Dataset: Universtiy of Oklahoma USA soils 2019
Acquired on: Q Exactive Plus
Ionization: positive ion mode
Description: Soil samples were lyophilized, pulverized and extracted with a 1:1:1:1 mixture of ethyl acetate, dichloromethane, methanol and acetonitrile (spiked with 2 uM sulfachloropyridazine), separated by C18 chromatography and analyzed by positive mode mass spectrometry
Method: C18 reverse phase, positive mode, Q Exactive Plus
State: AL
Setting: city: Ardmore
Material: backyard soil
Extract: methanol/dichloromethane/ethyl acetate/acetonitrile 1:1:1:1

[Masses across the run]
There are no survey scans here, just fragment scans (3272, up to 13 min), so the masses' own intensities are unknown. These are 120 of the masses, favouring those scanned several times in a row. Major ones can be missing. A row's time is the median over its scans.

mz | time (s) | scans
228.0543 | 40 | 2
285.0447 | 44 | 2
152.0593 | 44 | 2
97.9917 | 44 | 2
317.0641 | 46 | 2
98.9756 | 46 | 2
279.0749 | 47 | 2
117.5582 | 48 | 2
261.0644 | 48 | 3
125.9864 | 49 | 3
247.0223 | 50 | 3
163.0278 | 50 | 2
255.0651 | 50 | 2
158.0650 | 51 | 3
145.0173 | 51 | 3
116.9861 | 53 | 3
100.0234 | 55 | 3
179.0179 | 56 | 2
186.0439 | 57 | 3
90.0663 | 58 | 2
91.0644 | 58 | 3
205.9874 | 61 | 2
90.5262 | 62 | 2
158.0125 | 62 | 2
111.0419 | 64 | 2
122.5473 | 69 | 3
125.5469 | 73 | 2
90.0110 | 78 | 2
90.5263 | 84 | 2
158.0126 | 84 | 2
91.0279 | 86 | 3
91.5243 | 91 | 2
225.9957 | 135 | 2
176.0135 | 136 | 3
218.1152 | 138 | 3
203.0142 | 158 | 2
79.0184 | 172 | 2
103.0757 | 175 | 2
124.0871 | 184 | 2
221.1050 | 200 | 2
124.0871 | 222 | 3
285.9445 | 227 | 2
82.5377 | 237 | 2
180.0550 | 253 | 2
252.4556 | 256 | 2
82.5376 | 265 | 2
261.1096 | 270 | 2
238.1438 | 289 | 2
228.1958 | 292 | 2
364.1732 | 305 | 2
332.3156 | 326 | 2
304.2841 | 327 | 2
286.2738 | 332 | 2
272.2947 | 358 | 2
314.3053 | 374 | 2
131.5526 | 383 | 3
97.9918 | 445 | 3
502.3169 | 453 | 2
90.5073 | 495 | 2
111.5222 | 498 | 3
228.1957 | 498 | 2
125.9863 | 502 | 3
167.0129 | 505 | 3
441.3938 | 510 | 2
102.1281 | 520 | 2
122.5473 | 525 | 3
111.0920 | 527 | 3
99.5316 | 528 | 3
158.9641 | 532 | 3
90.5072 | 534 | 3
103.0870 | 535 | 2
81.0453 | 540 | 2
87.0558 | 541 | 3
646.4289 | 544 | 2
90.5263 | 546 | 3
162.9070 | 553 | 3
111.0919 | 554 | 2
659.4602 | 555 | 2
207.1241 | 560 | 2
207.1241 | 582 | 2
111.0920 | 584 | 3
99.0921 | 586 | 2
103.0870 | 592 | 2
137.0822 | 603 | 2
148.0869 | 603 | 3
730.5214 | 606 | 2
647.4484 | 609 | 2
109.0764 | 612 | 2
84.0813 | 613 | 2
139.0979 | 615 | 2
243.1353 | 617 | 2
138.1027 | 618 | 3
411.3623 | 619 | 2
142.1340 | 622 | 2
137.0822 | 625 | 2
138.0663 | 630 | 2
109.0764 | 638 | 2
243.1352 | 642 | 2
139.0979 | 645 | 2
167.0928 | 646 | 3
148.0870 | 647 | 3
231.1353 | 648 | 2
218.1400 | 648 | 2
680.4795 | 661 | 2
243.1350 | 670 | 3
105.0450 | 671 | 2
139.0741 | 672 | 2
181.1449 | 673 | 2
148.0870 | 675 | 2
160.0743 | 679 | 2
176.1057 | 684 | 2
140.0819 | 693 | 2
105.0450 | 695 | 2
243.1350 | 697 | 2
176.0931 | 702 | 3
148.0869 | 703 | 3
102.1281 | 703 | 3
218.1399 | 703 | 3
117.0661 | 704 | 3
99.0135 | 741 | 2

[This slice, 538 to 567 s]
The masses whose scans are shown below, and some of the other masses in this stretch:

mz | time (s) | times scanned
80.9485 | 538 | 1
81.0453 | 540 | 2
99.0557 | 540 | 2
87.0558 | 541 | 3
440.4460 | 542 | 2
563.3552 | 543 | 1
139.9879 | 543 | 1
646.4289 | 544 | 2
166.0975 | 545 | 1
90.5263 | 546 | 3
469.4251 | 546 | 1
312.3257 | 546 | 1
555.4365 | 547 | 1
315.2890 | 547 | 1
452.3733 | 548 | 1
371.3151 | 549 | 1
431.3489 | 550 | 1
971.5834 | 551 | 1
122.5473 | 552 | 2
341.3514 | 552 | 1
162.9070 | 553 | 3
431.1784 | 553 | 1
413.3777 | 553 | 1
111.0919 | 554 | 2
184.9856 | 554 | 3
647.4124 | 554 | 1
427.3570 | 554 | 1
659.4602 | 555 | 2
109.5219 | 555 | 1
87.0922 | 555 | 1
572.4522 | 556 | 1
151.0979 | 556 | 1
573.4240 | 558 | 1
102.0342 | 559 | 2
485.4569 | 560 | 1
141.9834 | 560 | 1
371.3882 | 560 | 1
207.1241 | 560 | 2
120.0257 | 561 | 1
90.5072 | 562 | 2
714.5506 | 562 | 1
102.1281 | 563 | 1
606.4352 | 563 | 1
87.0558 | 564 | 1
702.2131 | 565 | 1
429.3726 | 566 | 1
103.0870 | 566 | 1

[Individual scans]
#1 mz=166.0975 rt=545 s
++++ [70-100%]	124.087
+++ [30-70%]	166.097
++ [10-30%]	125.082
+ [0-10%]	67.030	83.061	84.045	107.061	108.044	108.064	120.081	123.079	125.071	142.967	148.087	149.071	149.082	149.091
Ion C8H12N3O+, likely [M+H]+ of C8H11N3O; structure open.
Ranked candidates for C8H11N3O [M+H]+: N-(2,5-dimethylpyrimidin-4-yl)acetamide, CC(=O)Nc1nc(C)ncc1C (in silico) (0.09); CC(=O)Nc1cnc(C)nc1C (in silico) (0.04); CC(=O)Nc1nc(C)cnc1C (in silico) (0.04); not listed (0.83)
Peaks: 166.097 C8H12N3O+ precursor; 125.071 C6H9N2O+ loss of C2H3N; 124.087 C6H10N3+ loss of C2H2O; 84.045 C4H6NO+ loss of C4H6N2; 83.061 C4H7N2+ loss of C4H5NO

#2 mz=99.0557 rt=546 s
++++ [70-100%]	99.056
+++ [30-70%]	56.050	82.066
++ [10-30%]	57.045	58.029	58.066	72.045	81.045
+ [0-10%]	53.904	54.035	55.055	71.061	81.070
The ion is C4H7N2O+.
Peaks: 99.056 C4H7N2O+ precursor; 81.045 C4H5N2+ loss of H2O; 72.045 C3H6NO+ loss of HCN; 71.061 C3H7N2+ loss of CO; 58.029 C2H4NO+ loss of C2H3N; 57.045 C2H5N2+ loss of C2H2O; 56.050 C3H6N+ loss of HNCO; 54.035 C3H4N+ loss of CH3NO

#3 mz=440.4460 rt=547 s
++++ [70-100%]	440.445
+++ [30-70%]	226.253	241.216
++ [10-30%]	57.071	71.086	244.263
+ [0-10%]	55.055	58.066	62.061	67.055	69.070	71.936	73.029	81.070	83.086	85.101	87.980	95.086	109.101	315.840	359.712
Ion C28H58NO2+, likely [M+H]+ of C28H57NO2; structure open. Class: Fatty Acyls.
Peaks: 440.445 C28H58NO2+ precursor; 244.263 C15H34NO+; 241.216 C15H29O2+; 226.253 C15H32N+; 109.101 C8H13+; 95.086 C7H11+; 85.101 C6H13+; 71.086 C5H11+; 58.066 C3H8N+; 57.071 C4H9+

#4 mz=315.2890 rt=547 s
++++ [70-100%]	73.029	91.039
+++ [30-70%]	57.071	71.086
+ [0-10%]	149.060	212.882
Ion C19H39O3+, likely [M+H]+ of C19H38O3; structure open.
Ranked candidates for C19H38O3 [M+H]+: hexadecyl 3-hydroxypropanoate, CCCCCCCCCCCCCCCCOC(=O)CCO (0.21); hexadecyl 2-hydroxypropanoate, CCCCCCCCCCCCCCCCOC(=O)C(C)O (0.06); not listed (0.73)
Peaks: 91.039 C3H7O3+; 73.029 C3H5O2+; 71.086 C5H11+; 57.071 C4H9+

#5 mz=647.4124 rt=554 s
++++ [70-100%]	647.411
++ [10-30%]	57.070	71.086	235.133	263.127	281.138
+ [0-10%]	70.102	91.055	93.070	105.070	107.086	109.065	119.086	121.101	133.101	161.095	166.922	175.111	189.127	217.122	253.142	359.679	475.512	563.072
Tentative composition C35H60NaO9+. A better scan would help confirm this.
Peaks: 647.411 C35H60NaO9+ precursor; 253.142 C12H22NaO4+; 235.133 C14H19O3+; 189.127 C13H17O+; 175.111 C12H15O+; 161.095 C9H14NaO+; 133.101 C10H13+; 121.101 C9H13+; 119.086 C9H11+; 109.065 C7H9O+; 107.086 C8H11+; 105.070 C8H9+; 93.070 C7H9+; 91.055 C7H7+; 71.086 C5H11+; 57.070 C4H9+

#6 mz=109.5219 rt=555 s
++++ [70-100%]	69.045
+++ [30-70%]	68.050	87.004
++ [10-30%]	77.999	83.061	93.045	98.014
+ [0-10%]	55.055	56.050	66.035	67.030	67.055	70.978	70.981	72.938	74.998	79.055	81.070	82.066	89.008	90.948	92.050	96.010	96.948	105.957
Unassigned.

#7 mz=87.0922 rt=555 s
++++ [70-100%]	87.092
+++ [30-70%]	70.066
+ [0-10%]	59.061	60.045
Tentatively Piperazine, C1CNCCN1 (C4H10N2, [M+H]+).
Ranked candidates for C4H10N2 [M+H]+: Piperazine, C1CNCCN1 (0.69); pyrrolidin-3-amine, NC1CCNC1 (0.04); not listed (0.27)
Peaks: 87.092 C4H11N2+ precursor; 70.066 C4H8N+ loss of NH3; 59.061 C2H7N2+ loss of C2H4

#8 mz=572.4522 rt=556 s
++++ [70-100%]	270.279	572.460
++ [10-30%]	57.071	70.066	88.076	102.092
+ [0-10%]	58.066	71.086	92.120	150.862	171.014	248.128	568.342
Formula candidates: C32H62NO7+, score 0.88. Assuming C32H62NO7+: fragment formulas: 270.279 C17H36NO+, 102.092 C5H12NO+, 88.076 C4H10NO+, 70.066 C4H8N+, 57.071 C4H9+.

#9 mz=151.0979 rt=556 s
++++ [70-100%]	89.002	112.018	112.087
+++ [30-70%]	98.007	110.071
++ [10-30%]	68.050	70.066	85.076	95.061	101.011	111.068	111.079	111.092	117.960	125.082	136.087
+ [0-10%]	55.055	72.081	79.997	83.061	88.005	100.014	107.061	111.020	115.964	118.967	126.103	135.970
The ion is C7H11N4+. A better scan would help confirm this.
Peaks: 125.082 C5H9N4+ loss of C2H2; 112.087 C5H10N3+ loss of C2HN; 111.092 C6H11N2+ loss of CN2; 111.068 C4H7N4+ loss of C3H4; 110.071 C5H8N3+ loss of C2H3N; 107.061 C6H7N2+ loss of CH4N2; 95.061 C5H7N2+ loss of C2H4N2; 85.076 C4H9N2+ loss of C3H2N2; 83.061 C4H7N2+ loss of C3H4N2; 70.066 C4H8N+ loss of C3H3N3; 68.050 C4H6N+ loss of C3H5N3; 55.055 C4H7+ loss of C3H4N4

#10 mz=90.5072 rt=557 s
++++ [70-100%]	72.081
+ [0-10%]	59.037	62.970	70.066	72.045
No annotation.

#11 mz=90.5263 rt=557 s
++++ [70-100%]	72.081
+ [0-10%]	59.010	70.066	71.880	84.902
Unknown.

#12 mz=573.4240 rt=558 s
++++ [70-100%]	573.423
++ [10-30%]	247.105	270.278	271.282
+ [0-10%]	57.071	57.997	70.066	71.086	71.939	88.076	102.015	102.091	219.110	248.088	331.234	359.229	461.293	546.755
Tentative composition C32H58N2NaO5+. This ion alone may not settle the call.

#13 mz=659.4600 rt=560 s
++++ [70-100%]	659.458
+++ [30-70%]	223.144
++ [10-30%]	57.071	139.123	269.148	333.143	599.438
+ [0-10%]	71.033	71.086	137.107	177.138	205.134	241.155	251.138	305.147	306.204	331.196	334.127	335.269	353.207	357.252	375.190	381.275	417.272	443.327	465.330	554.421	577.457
Tentative composition C36H64N2NaO7+.
Peaks: 659.458 C36H64N2NaO7+ precursor; 599.438 C34H60N2NaO5+ loss of C2H4O2; 465.330 C24H46N2NaO5+; 417.272 C22H38N2NaO4+; 375.190 C18H28N2NaO5+; 357.252 C20H34N2NaO2+; 334.127 C15H21NNaO6+; 333.143 C15H22N2NaO5+; 306.204 C16H29NNaO3+; 305.147 C14H22N2NaO4+; 269.148 C11H22N2NaO4+; 241.155 C12H21N2O3+; 223.144 C12H19N2O2+; 205.134 C12H17N2O+; 177.138 C11H17N2+; 139.123 C8H15N2+; 137.107 C8H13N2+; 71.086 C5H11+; 57.071 C4H9+

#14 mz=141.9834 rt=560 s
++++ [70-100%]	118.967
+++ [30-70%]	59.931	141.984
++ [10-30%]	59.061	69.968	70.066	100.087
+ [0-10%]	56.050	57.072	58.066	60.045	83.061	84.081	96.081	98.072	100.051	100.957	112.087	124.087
Unknown.

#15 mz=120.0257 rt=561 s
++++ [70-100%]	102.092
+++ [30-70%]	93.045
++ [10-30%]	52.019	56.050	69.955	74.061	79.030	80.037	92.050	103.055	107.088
Not annotated.

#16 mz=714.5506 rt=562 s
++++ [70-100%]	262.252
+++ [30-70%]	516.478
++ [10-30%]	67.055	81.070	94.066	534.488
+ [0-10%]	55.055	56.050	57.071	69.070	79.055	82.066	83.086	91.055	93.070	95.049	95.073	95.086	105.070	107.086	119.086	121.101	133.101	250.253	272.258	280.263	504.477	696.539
Tentatively the lipid HexCer 34:2;O3 (C40H75NO9, [M+H]+).
Peaks: 534.488 C34H64NO3+; 516.478 C34H62NO2+; 504.477 C33H62NO2+; 280.263 C18H34NO+; 262.252 C18H32N+; 95.086 C7H11+; 94.066 C6H8N+; 93.070 C7H9+; 81.070 C6H9+; 79.055 C6H7+; 67.055 C5H7+; 55.055 C4H7+

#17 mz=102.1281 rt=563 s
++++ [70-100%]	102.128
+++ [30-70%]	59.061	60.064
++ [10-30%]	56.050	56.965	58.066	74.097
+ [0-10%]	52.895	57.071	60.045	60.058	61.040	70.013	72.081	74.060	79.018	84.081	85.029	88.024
Tentative composition C6H16N+.

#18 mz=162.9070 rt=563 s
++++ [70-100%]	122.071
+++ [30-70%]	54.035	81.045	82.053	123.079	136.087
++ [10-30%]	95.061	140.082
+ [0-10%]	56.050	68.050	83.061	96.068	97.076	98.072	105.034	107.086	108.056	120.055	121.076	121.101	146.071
Unassigned.

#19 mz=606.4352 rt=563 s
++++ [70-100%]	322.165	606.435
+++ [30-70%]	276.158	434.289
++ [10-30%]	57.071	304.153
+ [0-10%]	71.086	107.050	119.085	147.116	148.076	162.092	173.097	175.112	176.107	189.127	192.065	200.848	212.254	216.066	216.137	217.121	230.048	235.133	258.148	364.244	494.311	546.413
Small ions: 71.086 C5H11+, 57.071 C4H9+.

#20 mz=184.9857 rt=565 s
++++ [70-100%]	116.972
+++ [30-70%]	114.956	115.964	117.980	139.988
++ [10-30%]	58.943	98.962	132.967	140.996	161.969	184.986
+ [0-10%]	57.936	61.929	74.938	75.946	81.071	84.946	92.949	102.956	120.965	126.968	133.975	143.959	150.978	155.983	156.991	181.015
Reads as inorganic or metal-containing ion.

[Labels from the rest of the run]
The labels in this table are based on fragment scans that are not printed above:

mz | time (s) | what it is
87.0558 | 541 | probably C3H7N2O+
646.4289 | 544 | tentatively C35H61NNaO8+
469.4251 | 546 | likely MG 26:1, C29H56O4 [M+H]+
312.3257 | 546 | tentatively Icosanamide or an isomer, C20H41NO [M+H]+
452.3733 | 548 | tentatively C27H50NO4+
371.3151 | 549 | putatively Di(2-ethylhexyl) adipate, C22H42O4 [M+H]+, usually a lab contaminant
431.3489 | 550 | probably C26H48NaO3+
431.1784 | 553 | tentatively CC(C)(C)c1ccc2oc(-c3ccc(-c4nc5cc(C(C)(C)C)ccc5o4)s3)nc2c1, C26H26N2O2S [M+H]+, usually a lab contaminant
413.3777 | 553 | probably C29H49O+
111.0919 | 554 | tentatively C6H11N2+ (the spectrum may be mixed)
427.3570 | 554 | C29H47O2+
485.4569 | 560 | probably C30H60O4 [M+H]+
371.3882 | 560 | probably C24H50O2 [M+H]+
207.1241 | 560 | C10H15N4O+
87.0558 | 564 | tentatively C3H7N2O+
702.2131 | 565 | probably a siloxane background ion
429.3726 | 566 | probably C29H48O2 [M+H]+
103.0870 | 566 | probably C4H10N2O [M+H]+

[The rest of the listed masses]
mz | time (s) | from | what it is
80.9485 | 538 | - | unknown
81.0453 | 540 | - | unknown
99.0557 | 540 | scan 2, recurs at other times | C4H7N2O+ (perhaps background, or a peak's tail)
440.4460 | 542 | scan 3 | probably C28H57NO2 [M+H]+
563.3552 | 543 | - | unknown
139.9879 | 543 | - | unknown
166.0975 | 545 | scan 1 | probably C8H11N3O [M+H]+
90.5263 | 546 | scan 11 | unknown
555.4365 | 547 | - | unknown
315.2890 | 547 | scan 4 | probably C19H38O3 [M+H]+
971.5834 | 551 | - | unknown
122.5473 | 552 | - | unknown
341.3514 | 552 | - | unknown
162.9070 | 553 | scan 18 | unknown
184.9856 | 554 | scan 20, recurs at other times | probably an inorganic or metal-containing ion (perhaps background, or a peak's tail)
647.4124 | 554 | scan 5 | tentatively C35H60NaO9+
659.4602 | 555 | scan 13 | tentatively C36H64N2NaO7+
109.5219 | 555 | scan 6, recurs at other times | unknown (perhaps background, or a peak's tail)
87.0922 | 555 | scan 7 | tentatively Piperazine, C4H10N2 [M+H]+
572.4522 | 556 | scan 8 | unknown
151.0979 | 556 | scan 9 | probably C7H11N4+
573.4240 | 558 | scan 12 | tentatively C32H58N2NaO5+
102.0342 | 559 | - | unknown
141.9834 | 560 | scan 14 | unknown
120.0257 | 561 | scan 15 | unknown
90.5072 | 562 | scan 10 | unknown
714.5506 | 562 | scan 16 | tentatively HexCer 34:2;O3, C40H75NO9 [M+H]+
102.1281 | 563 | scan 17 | tentatively C6H16N+
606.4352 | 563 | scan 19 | unknown